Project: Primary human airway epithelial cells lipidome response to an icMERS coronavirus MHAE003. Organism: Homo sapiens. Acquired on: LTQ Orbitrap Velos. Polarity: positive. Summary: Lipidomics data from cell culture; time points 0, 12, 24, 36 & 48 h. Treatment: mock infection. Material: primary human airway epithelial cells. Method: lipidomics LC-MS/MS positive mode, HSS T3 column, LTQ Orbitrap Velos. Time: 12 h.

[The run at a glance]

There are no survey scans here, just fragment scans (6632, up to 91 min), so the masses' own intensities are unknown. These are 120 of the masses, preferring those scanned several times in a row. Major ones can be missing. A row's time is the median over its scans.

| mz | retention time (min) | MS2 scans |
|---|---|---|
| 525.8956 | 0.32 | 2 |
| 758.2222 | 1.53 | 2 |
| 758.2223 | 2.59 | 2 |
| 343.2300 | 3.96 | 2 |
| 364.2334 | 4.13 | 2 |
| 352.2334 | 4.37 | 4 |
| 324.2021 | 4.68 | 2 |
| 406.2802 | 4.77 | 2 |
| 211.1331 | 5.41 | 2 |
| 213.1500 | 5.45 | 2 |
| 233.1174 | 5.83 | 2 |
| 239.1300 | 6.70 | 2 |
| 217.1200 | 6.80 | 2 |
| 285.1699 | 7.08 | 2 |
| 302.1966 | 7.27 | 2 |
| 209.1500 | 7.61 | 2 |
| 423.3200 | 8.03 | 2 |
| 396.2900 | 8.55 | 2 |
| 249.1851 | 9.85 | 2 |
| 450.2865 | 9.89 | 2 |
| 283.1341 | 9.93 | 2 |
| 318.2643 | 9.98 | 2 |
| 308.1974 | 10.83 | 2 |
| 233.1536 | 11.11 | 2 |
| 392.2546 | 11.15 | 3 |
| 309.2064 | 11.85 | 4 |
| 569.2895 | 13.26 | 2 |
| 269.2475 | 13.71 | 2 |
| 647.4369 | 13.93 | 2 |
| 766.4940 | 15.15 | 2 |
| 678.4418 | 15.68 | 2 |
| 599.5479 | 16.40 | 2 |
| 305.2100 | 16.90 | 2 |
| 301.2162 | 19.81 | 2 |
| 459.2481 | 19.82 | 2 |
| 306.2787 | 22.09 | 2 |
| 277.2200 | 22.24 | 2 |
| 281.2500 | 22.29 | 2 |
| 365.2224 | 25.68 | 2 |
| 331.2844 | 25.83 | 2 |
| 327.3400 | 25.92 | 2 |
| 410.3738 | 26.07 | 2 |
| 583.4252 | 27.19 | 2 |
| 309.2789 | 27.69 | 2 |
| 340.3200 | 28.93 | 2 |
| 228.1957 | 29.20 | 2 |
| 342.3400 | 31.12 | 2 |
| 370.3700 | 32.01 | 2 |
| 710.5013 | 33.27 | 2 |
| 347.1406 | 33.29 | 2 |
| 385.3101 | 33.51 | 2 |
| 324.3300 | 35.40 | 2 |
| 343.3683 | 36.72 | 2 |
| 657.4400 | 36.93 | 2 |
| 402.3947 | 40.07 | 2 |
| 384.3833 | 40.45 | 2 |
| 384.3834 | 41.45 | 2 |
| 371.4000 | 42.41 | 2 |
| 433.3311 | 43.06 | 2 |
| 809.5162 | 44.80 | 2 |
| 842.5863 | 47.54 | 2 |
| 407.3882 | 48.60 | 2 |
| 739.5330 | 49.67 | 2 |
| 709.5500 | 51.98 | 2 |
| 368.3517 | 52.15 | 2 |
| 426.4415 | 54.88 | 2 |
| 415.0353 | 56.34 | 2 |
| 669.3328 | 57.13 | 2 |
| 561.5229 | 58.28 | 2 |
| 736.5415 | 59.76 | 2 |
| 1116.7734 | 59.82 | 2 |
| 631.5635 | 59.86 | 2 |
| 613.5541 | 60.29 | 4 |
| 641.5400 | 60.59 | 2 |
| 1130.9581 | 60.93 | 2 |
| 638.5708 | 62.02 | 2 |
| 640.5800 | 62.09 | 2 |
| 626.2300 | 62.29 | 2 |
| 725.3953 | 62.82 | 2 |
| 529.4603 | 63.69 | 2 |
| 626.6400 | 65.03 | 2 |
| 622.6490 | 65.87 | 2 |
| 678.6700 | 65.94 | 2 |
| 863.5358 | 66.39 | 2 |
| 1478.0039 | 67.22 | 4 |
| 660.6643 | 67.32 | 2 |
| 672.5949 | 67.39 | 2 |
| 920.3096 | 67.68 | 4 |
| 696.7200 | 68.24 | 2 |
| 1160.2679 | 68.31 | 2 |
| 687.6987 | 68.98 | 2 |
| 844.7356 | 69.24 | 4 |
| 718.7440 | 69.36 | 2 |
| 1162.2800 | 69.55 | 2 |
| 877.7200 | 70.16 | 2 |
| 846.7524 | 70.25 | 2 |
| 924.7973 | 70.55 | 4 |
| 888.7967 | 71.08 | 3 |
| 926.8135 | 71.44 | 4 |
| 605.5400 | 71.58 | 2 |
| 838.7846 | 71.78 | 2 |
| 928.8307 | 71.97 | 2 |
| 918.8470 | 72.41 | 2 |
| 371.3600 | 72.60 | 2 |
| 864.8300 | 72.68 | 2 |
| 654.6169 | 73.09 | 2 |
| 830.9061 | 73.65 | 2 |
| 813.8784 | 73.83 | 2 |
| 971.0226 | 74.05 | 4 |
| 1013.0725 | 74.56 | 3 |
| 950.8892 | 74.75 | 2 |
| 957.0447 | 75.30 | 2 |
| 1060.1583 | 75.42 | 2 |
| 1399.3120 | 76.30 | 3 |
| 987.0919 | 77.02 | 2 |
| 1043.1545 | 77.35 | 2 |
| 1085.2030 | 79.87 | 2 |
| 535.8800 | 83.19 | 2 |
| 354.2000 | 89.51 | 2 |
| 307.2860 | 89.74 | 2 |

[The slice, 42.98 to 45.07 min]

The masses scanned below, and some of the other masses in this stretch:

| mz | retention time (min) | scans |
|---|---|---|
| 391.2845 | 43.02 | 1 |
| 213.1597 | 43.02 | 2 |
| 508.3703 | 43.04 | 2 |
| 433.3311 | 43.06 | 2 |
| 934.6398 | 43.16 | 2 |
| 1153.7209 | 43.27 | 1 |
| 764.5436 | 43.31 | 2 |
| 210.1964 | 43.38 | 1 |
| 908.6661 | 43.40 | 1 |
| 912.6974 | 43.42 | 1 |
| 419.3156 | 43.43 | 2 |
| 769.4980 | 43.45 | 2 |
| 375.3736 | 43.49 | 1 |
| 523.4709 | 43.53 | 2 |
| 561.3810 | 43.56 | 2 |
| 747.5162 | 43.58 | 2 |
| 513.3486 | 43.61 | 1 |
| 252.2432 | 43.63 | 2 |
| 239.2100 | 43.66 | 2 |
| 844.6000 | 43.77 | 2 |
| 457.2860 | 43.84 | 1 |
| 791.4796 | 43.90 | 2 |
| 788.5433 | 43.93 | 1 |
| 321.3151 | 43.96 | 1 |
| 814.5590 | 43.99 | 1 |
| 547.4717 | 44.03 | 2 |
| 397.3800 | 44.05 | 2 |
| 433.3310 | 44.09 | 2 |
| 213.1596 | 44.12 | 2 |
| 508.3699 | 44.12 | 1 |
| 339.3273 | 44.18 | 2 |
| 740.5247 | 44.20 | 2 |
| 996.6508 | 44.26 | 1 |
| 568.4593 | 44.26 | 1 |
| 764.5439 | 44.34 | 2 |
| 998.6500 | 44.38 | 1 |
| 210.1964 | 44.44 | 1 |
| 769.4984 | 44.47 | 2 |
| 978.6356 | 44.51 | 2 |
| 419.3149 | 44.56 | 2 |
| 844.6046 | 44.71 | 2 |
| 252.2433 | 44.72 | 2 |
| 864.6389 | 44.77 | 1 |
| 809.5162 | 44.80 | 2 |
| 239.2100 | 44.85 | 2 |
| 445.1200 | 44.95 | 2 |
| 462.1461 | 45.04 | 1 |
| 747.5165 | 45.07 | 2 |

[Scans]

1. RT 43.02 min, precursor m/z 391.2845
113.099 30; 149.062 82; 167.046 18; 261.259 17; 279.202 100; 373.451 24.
Ion formula probably C24H39O4+. Some main peaks are unassigned, so the spectrum may be mixed.

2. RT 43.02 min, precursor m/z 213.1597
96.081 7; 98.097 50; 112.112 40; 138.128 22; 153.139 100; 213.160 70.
Ion C11H21N2O2+, likely [M+H]+ of C11H20N2O2; structure open. Estimated probability 0.90.
Peaks: m/z 96.081 C6H10N+ | m/z 98.097 C6H12N+ | m/z 112.112 C7H14N+ | m/z 138.128 C9H16N+ loss of C2H5NO2 | m/z 153.139 C9H17N2+ loss of C2H4O2 | m/z 213.160 C11H21N2O2+ precursor

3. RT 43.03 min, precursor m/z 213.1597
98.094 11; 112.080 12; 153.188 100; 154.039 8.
Ion formula probably C11H21N2O2+. A better scan would help confirm this. Some main peaks are unassigned, so the spectrum may be mixed.

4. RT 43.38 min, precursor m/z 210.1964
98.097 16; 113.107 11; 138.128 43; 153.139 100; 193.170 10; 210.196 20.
Ion C12H24N3+, likely [M+H]+ of C12H23N3; structure open. Estimated probability 0.85.
Peaks: m/z 98.097 C6H12N+ | m/z 113.107 C6H13N2+ loss of C6H11N | m/z 138.128 C9H16N+ loss of C3H8N2 | m/z 153.139 C9H17N2+ loss of C3H7N | m/z 193.170 C12H21N2+ loss of NH3 | m/z 210.196 C12H24N3+ precursor

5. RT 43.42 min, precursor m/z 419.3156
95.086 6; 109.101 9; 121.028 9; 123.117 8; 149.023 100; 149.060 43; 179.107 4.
Ion C26H43O4+, likely [M+H]+ of C26H42O4; structure open. Estimated probability 0.97. Likely class: Benzene and substituted derivatives.
Peaks: m/z 95.086 C7H11+ | m/z 109.101 C8H13+ | m/z 121.028 C7H5O2+ | m/z 123.117 C9H15+ | m/z 149.023 C8H5O3+ | m/z 149.060 C9H9O2+ | m/z 179.107 C11H15O2+
Chance of each structure for C26H42O4 [M+H]+: Diisononyl phthalate, CC(C)CCCCCCOC(=O)c1ccccc1C(=O)OCCCCCCC(C)C 0.24 | 2-(16-methylheptadecoxycarbonyl)benzoic acid, CC(C)CCCCCCCCCCCCCCCOC(=O)c1ccccc1C(=O)O 0.07 | 2-octadecoxycarbonylbenzoic acid, CCCCCCCCCCCCCCCCCCOC(=O)c1ccccc1C(=O)O 0.06 | Octyl decyl phthalate, CCCCCCCCCCOC(=O)c1ccccc1C(=O)OCCCCCCCC 0.04 | bis(2,3-dimethylheptan-2-yl) benzene-1,2-dicarboxylate, CCCCC(C)C(C)(C)OC(=O)c1ccccc1C(=O)OC(C)(C)C(C)CCCC 0.03 | none of these 0.56

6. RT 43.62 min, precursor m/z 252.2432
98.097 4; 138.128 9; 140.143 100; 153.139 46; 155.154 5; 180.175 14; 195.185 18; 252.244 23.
Ion C15H30N3+, likely [M+H]+ of C15H29N3; structure open. Estimated probability 0.98.
Peaks: m/z 98.097 C6H12N+ | m/z 138.128 C9H16N+ | m/z 140.143 C9H18N+ | m/z 153.139 C9H17N2+ loss of C6H13N | m/z 155.154 C9H19N2+ loss of C6H11N | m/z 180.175 C12H22N+ loss of C3H8N2 | m/z 195.185 C12H23N2+ loss of C3H7N | m/z 252.244 C15H30N3+ precursor

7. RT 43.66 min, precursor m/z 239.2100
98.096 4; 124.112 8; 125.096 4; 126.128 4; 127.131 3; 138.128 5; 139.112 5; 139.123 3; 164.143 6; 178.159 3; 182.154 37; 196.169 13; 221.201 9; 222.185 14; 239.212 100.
The ion is C14H27N2O+. Estimated probability 0.95.
Peaks: m/z 98.096 C6H12N+ | m/z 124.112 C8H14N+ | m/z 125.096 C8H13O+ | m/z 126.128 C8H16N+ | m/z 138.128 C9H16N+ | m/z 139.112 C9H15O+ | m/z 139.123 C8H15N2+ | m/z 164.143 C11H18N+ loss of C3H9NO | m/z 178.159 C12H20N+ loss of C2H7NO | m/z 182.154 C11H20NO+ loss of C3H7N | m/z 196.169 C12H22NO+ loss of C2H5N | m/z 221.201 C14H25N2+ loss of H2O | m/z 222.185 C14H24NO+ loss of NH3 | m/z 239.212 C14H27N2O+ precursor

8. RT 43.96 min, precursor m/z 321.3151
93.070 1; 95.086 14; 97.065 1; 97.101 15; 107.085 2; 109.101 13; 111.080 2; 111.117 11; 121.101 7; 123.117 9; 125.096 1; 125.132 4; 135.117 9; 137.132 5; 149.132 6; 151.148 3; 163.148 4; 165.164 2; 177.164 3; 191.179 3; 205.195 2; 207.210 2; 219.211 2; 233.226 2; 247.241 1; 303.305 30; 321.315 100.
The ion is C22H41O+. Estimated probability 1.00. Likely class: Fatty Acyls.
Peaks: m/z 93.070 C7H9+ | m/z 95.086 C7H11+ | m/z 97.065 C6H9O+ | m/z 97.101 C7H13+ | m/z 107.085 C8H11+ | m/z 109.101 C8H13+ | m/z 111.080 C7H11O+ | m/z 111.117 C8H15+ | m/z 121.101 C9H13+ | m/z 123.117 C9H15+ | m/z 125.096 C8H13O+ | m/z 125.132 C9H17+ | m/z 135.117 C10H15+ | m/z 137.132 C10H17+ | m/z 149.132 C11H17+ | m/z 151.148 C11H19+ | m/z 163.148 C12H19+ | m/z 165.164 C12H21+ | m/z 177.164 C13H21+ | m/z 191.179 C14H23+ | m/z 205.195 C15H25+ | m/z 207.210 C15H27+ | m/z 219.211 C16H27+ | m/z 233.226 C17H29+ loss of C5H12O | m/z 247.241 C18H31+ loss of C4H10O | m/z 303.305 C22H39+ loss of H2O | m/z 321.315 C22H41O+ precursor

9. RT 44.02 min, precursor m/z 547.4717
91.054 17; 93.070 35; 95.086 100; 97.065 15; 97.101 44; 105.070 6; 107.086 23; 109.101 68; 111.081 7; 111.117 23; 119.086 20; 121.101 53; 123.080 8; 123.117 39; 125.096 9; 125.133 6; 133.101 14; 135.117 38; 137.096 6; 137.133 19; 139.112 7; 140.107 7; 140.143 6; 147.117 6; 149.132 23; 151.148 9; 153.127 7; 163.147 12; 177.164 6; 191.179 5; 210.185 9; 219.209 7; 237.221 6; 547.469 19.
Ion C35H63O4+, likely [M+H-H2O]+ of C35H64O5; structure open. Estimated probability 0.90. Likely class: Glycerolipids.
Peaks: m/z 91.054 C7H7+ | m/z 93.070 C7H9+ | m/z 95.086 C7H11+ | m/z 97.065 C6H9O+ | m/z 97.101 C7H13+ | m/z 105.070 C8H9+ | m/z 107.086 C8H11+ | m/z 109.101 C8H13+ | m/z 111.081 C7H11O+ | m/z 111.117 C8H15+ | m/z 119.086 C9H11+ | m/z 121.101 C9H13+ | m/z 123.080 C8H11O+ | m/z 123.117 C9H15+ | m/z 125.096 C8H13O+ | m/z 125.133 C9H17+ | m/z 133.101 C10H13+ | m/z 135.117 C10H15+ | m/z 137.096 C9H13O+ | m/z 137.133 C10H17+ | m/z 139.112 C9H15O+ | m/z 147.117 C11H15+ | m/z 149.132 C11H17+ | m/z 151.148 C11H19+ | m/z 153.127 C10H17O+ | m/z 163.147 C12H19+ | m/z 177.164 C13H21+ | m/z 191.179 C14H23+ | m/z 237.221 C16H29O+ | m/z 547.469 C35H63O4+ precursor

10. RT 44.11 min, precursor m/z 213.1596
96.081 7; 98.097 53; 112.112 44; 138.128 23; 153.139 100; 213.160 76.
Ion C11H21N2O2+, likely [M+H]+ of C11H20N2O2; structure open. Estimated probability 0.90.
Peaks: m/z 96.081 C6H10N+ | m/z 98.097 C6H12N+ | m/z 112.112 C7H14N+ | m/z 138.128 C9H16N+ loss of C2H5NO2 | m/z 153.139 C9H17N2+ loss of C2H4O2 | m/z 213.160 C11H21N2O2+ precursor

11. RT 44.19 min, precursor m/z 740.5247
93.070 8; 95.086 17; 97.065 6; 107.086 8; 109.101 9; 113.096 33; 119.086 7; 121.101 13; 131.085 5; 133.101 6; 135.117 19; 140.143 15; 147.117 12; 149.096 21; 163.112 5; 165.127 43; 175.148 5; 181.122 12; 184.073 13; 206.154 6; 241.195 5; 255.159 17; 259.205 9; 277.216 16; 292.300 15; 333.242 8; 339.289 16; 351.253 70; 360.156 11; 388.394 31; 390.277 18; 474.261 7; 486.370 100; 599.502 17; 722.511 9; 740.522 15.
The ion is C41H75NO8P+. Estimated probability 1.00. Likely class: Glycerophospholipids.
Peaks: m/z 93.070 C7H9+ | m/z 95.086 C7H11+ | m/z 97.065 C6H9O+ | m/z 107.086 C8H11+ | m/z 109.101 C8H13+ | m/z 113.096 C7H13O+ | m/z 119.086 C9H11+ | m/z 121.101 C9H13+ | m/z 131.085 C10H11+ | m/z 133.101 C10H13+ | m/z 135.117 C10H15+ | m/z 140.143 C9H18N+ | m/z 147.117 C11H15+ | m/z 149.096 C10H13O+ | m/z 163.112 C11H15O+ | m/z 165.127 C11H17O+ | m/z 175.148 C13H19+ | m/z 181.122 C11H17O2+ | m/z 184.073 C5H15NO4P+ | m/z 206.154 C13H20NO+ | m/z 241.195 C18H25+ | m/z 255.159 C14H23O4+ | m/z 259.205 C18H27O+ | m/z 277.216 C18H29O2+ | m/z 292.300 C20H38N+ | m/z 333.242 C21H33O3+ | m/z 339.289 C21H39O3+ | m/z 351.253 C21H35O4+ | m/z 360.156 C16H27NO6P+ | m/z 388.394 C27H50N+ | m/z 474.261 C23H41NO7P+ | m/z 486.370 C27H53NO4P+ | m/z 599.502 C39H67O4+ | m/z 722.511 C41H73NO7P+ loss of H2O | m/z 740.522 C41H75NO8P+ precursor

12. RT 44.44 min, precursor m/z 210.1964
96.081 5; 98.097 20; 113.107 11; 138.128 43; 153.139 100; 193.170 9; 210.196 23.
Ion C12H24N3+, likely [M+H]+ of C12H23N3; structure open. Estimated probability 0.85.
Peaks: m/z 96.081 C6H10N+ | m/z 98.097 C6H12N+ | m/z 113.107 C6H13N2+ loss of C6H11N | m/z 138.128 C9H16N+ loss of C3H8N2 | m/z 153.139 C9H17N2+ loss of C3H7N | m/z 193.170 C12H21N2+ loss of NH3 | m/z 210.196 C12H24N3+ precursor

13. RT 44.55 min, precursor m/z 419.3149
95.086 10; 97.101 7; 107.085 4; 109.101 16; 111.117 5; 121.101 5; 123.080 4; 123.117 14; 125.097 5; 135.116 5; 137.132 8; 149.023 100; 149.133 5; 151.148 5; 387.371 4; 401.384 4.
Ion C26H43O4+, likely [M+H]+ of C26H42O4; structure open. Estimated probability 0.94.
Peaks: m/z 95.086 C7H11+ | m/z 97.101 C7H13+ | m/z 107.085 C8H11+ | m/z 109.101 C8H13+ | m/z 111.117 C8H15+ | m/z 121.101 C9H13+ | m/z 123.080 C8H11O+ | m/z 123.117 C9H15+ | m/z 125.097 C8H13O+ | m/z 135.116 C10H15+ | m/z 137.132 C10H17+ | m/z 149.023 C8H5O3+ | m/z 149.133 C11H17+ | m/z 151.148 C11H19+
Chance of each structure for C26H42O4 [M+H]+: Diisononyl phthalate, CC(C)CCCCCCOC(=O)c1ccccc1C(=O)OCCCCCCC(C)C 0.24 | 2-(16-methylheptadecoxycarbonyl)benzoic acid, CC(C)CCCCCCCCCCCCCCCOC(=O)c1ccccc1C(=O)O 0.07 | 2-octadecoxycarbonylbenzoic acid, CCCCCCCCCCCCCCCCCCOC(=O)c1ccccc1C(=O)O 0.06 | Octyl decyl phthalate, CCCCCCCCCCOC(=O)c1ccccc1C(=O)OCCCCCCCC 0.04 | bis(2,3-dimethylheptan-2-yl) benzene-1,2-dicarboxylate, CCCCC(C)C(C)(C)OC(=O)c1ccccc1C(=O)OC(C)(C)C(C)CCCC 0.03 | none of these 0.56

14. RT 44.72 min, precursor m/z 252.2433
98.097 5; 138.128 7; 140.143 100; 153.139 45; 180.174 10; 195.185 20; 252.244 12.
Ion C15H30N3+, likely [M+H]+ of C15H29N3; structure open. Estimated probability 0.98.
Peaks: m/z 98.097 C6H12N+ | m/z 138.128 C9H16N+ | m/z 140.143 C9H18N+ | m/z 153.139 C9H17N2+ loss of C6H13N | m/z 180.174 C12H22N+ loss of C3H8N2 | m/z 195.185 C12H23N2+ loss of C3H7N | m/z 252.244 C15H30N3+ precursor

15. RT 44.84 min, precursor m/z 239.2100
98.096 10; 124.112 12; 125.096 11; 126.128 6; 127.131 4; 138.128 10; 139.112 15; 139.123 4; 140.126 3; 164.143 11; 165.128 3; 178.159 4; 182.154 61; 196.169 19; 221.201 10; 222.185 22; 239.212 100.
The ion is C14H27N2O+. Estimated probability 0.95.
Peaks: m/z 98.096 C6H12N+ | m/z 124.112 C8H14N+ | m/z 125.096 C8H13O+ | m/z 126.128 C8H16N+ | m/z 138.128 C9H16N+ | m/z 139.112 C9H15O+ | m/z 139.123 C8H15N2+ | m/z 164.143 C11H18N+ loss of C3H9NO | m/z 165.128 C11H17O+ loss of C3H10N2 | m/z 178.159 C12H20N+ loss of C2H7NO | m/z 182.154 C11H20NO+ loss of C3H7N | m/z 196.169 C12H22NO+ loss of C2H5N | m/z 221.201 C14H25N2+ loss of H2O | m/z 222.185 C14H24NO+ loss of NH3 | m/z 239.212 C14H27N2O+ precursor

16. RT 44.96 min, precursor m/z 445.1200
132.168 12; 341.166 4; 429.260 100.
Ion formula probably C22H27ClNaO4S+. This ion alone may not settle the call. Some main peaks are unassigned, so the spectrum may be mixed.

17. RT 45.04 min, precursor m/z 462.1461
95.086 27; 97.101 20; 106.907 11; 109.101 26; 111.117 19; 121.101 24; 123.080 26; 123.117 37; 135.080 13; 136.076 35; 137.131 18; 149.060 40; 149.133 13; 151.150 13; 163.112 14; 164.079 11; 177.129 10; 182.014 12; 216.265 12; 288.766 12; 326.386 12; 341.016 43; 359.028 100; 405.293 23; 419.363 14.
Ion formula probably C22H30ClNNaO4S+. Estimated probability 0.75.
Peaks: m/z 95.086 C7H11+ | m/z 97.101 C7H13+ | m/z 109.101 C8H13+ | m/z 111.117 C8H15+ | m/z 121.101 C9H13+ | m/z 123.080 C8H11O+ | m/z 123.117 C9H15+ | m/z 135.080 C9H11O+ | m/z 136.076 C8H10NO+ | m/z 149.060 C9H9O2+ | m/z 149.133 C11H17+ | m/z 163.112 C11H15O+

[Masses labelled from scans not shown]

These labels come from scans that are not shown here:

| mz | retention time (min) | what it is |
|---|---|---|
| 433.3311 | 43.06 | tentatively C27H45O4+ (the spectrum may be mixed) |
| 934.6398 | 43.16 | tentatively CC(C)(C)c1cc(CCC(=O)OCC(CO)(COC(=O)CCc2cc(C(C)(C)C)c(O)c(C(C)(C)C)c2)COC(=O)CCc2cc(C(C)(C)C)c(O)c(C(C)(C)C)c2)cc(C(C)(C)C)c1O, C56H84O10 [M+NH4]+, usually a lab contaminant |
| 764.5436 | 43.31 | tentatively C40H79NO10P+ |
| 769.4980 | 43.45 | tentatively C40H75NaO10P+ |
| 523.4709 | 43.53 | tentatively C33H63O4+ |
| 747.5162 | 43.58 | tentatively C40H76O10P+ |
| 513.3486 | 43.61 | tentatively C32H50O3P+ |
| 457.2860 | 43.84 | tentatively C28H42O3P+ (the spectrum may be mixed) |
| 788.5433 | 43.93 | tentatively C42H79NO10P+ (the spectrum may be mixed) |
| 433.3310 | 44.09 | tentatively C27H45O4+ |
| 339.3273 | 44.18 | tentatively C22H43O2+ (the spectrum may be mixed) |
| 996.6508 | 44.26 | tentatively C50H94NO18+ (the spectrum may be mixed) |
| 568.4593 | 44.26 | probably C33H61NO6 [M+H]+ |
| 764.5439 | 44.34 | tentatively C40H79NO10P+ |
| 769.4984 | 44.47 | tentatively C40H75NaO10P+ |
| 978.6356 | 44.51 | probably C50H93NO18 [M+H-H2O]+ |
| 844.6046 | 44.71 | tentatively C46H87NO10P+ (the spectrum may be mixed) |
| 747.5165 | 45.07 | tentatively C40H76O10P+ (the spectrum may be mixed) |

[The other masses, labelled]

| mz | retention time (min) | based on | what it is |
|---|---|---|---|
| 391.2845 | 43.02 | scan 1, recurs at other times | tentatively C24H39O4+ (the spectrum may be mixed) (perhaps background, or a peak's tail) |
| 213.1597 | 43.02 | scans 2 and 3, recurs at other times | probably C11H20N2O2 [M+H]+ (perhaps background, or a peak's tail) |
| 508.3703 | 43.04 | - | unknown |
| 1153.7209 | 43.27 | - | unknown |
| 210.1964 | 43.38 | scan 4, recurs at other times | probably C12H23N3 [M+H]+ (perhaps background, or a peak's tail) |
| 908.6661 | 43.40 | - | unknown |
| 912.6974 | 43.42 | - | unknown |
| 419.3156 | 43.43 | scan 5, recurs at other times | probably C26H42O4 [M+H]+ (perhaps background, or a peak's tail) |
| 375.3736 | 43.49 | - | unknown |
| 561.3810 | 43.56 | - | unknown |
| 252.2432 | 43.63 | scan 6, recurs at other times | probably C15H29N3 [M+H]+ (perhaps background, or a peak's tail) |
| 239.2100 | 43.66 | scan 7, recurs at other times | C14H27N2O+ (perhaps background, or a peak's tail) |
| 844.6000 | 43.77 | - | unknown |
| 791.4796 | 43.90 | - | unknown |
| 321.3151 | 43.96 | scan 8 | C22H41O+ |
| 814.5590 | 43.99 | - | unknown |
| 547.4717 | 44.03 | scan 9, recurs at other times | probably C35H64O5 [M+H-H2O]+ (perhaps background, or a peak's tail) |
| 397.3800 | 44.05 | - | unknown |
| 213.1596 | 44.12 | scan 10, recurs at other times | probably C11H20N2O2 [M+H]+ (perhaps background, or a peak's tail) |
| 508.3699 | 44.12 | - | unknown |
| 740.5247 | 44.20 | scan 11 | C41H75NO8P+ |
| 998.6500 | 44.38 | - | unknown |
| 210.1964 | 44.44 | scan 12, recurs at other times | probably C12H23N3 [M+H]+ (perhaps background, or a peak's tail) |
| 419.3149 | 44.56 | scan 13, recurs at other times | probably C26H42O4 [M+H]+ (perhaps background, or a peak's tail) |
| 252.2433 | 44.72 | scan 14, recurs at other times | probably C15H29N3 [M+H]+ (perhaps background, or a peak's tail) |
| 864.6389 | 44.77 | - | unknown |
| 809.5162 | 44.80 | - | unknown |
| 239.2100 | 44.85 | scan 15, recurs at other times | C14H27N2O+ (perhaps background, or a peak's tail) |
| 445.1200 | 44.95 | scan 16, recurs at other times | tentatively C22H27ClNaO4S+ (the spectrum may be mixed) (perhaps background, or a peak's tail) |
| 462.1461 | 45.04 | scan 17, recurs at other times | tentatively C22H30ClNNaO4S+ (perhaps background, or a peak's tail) |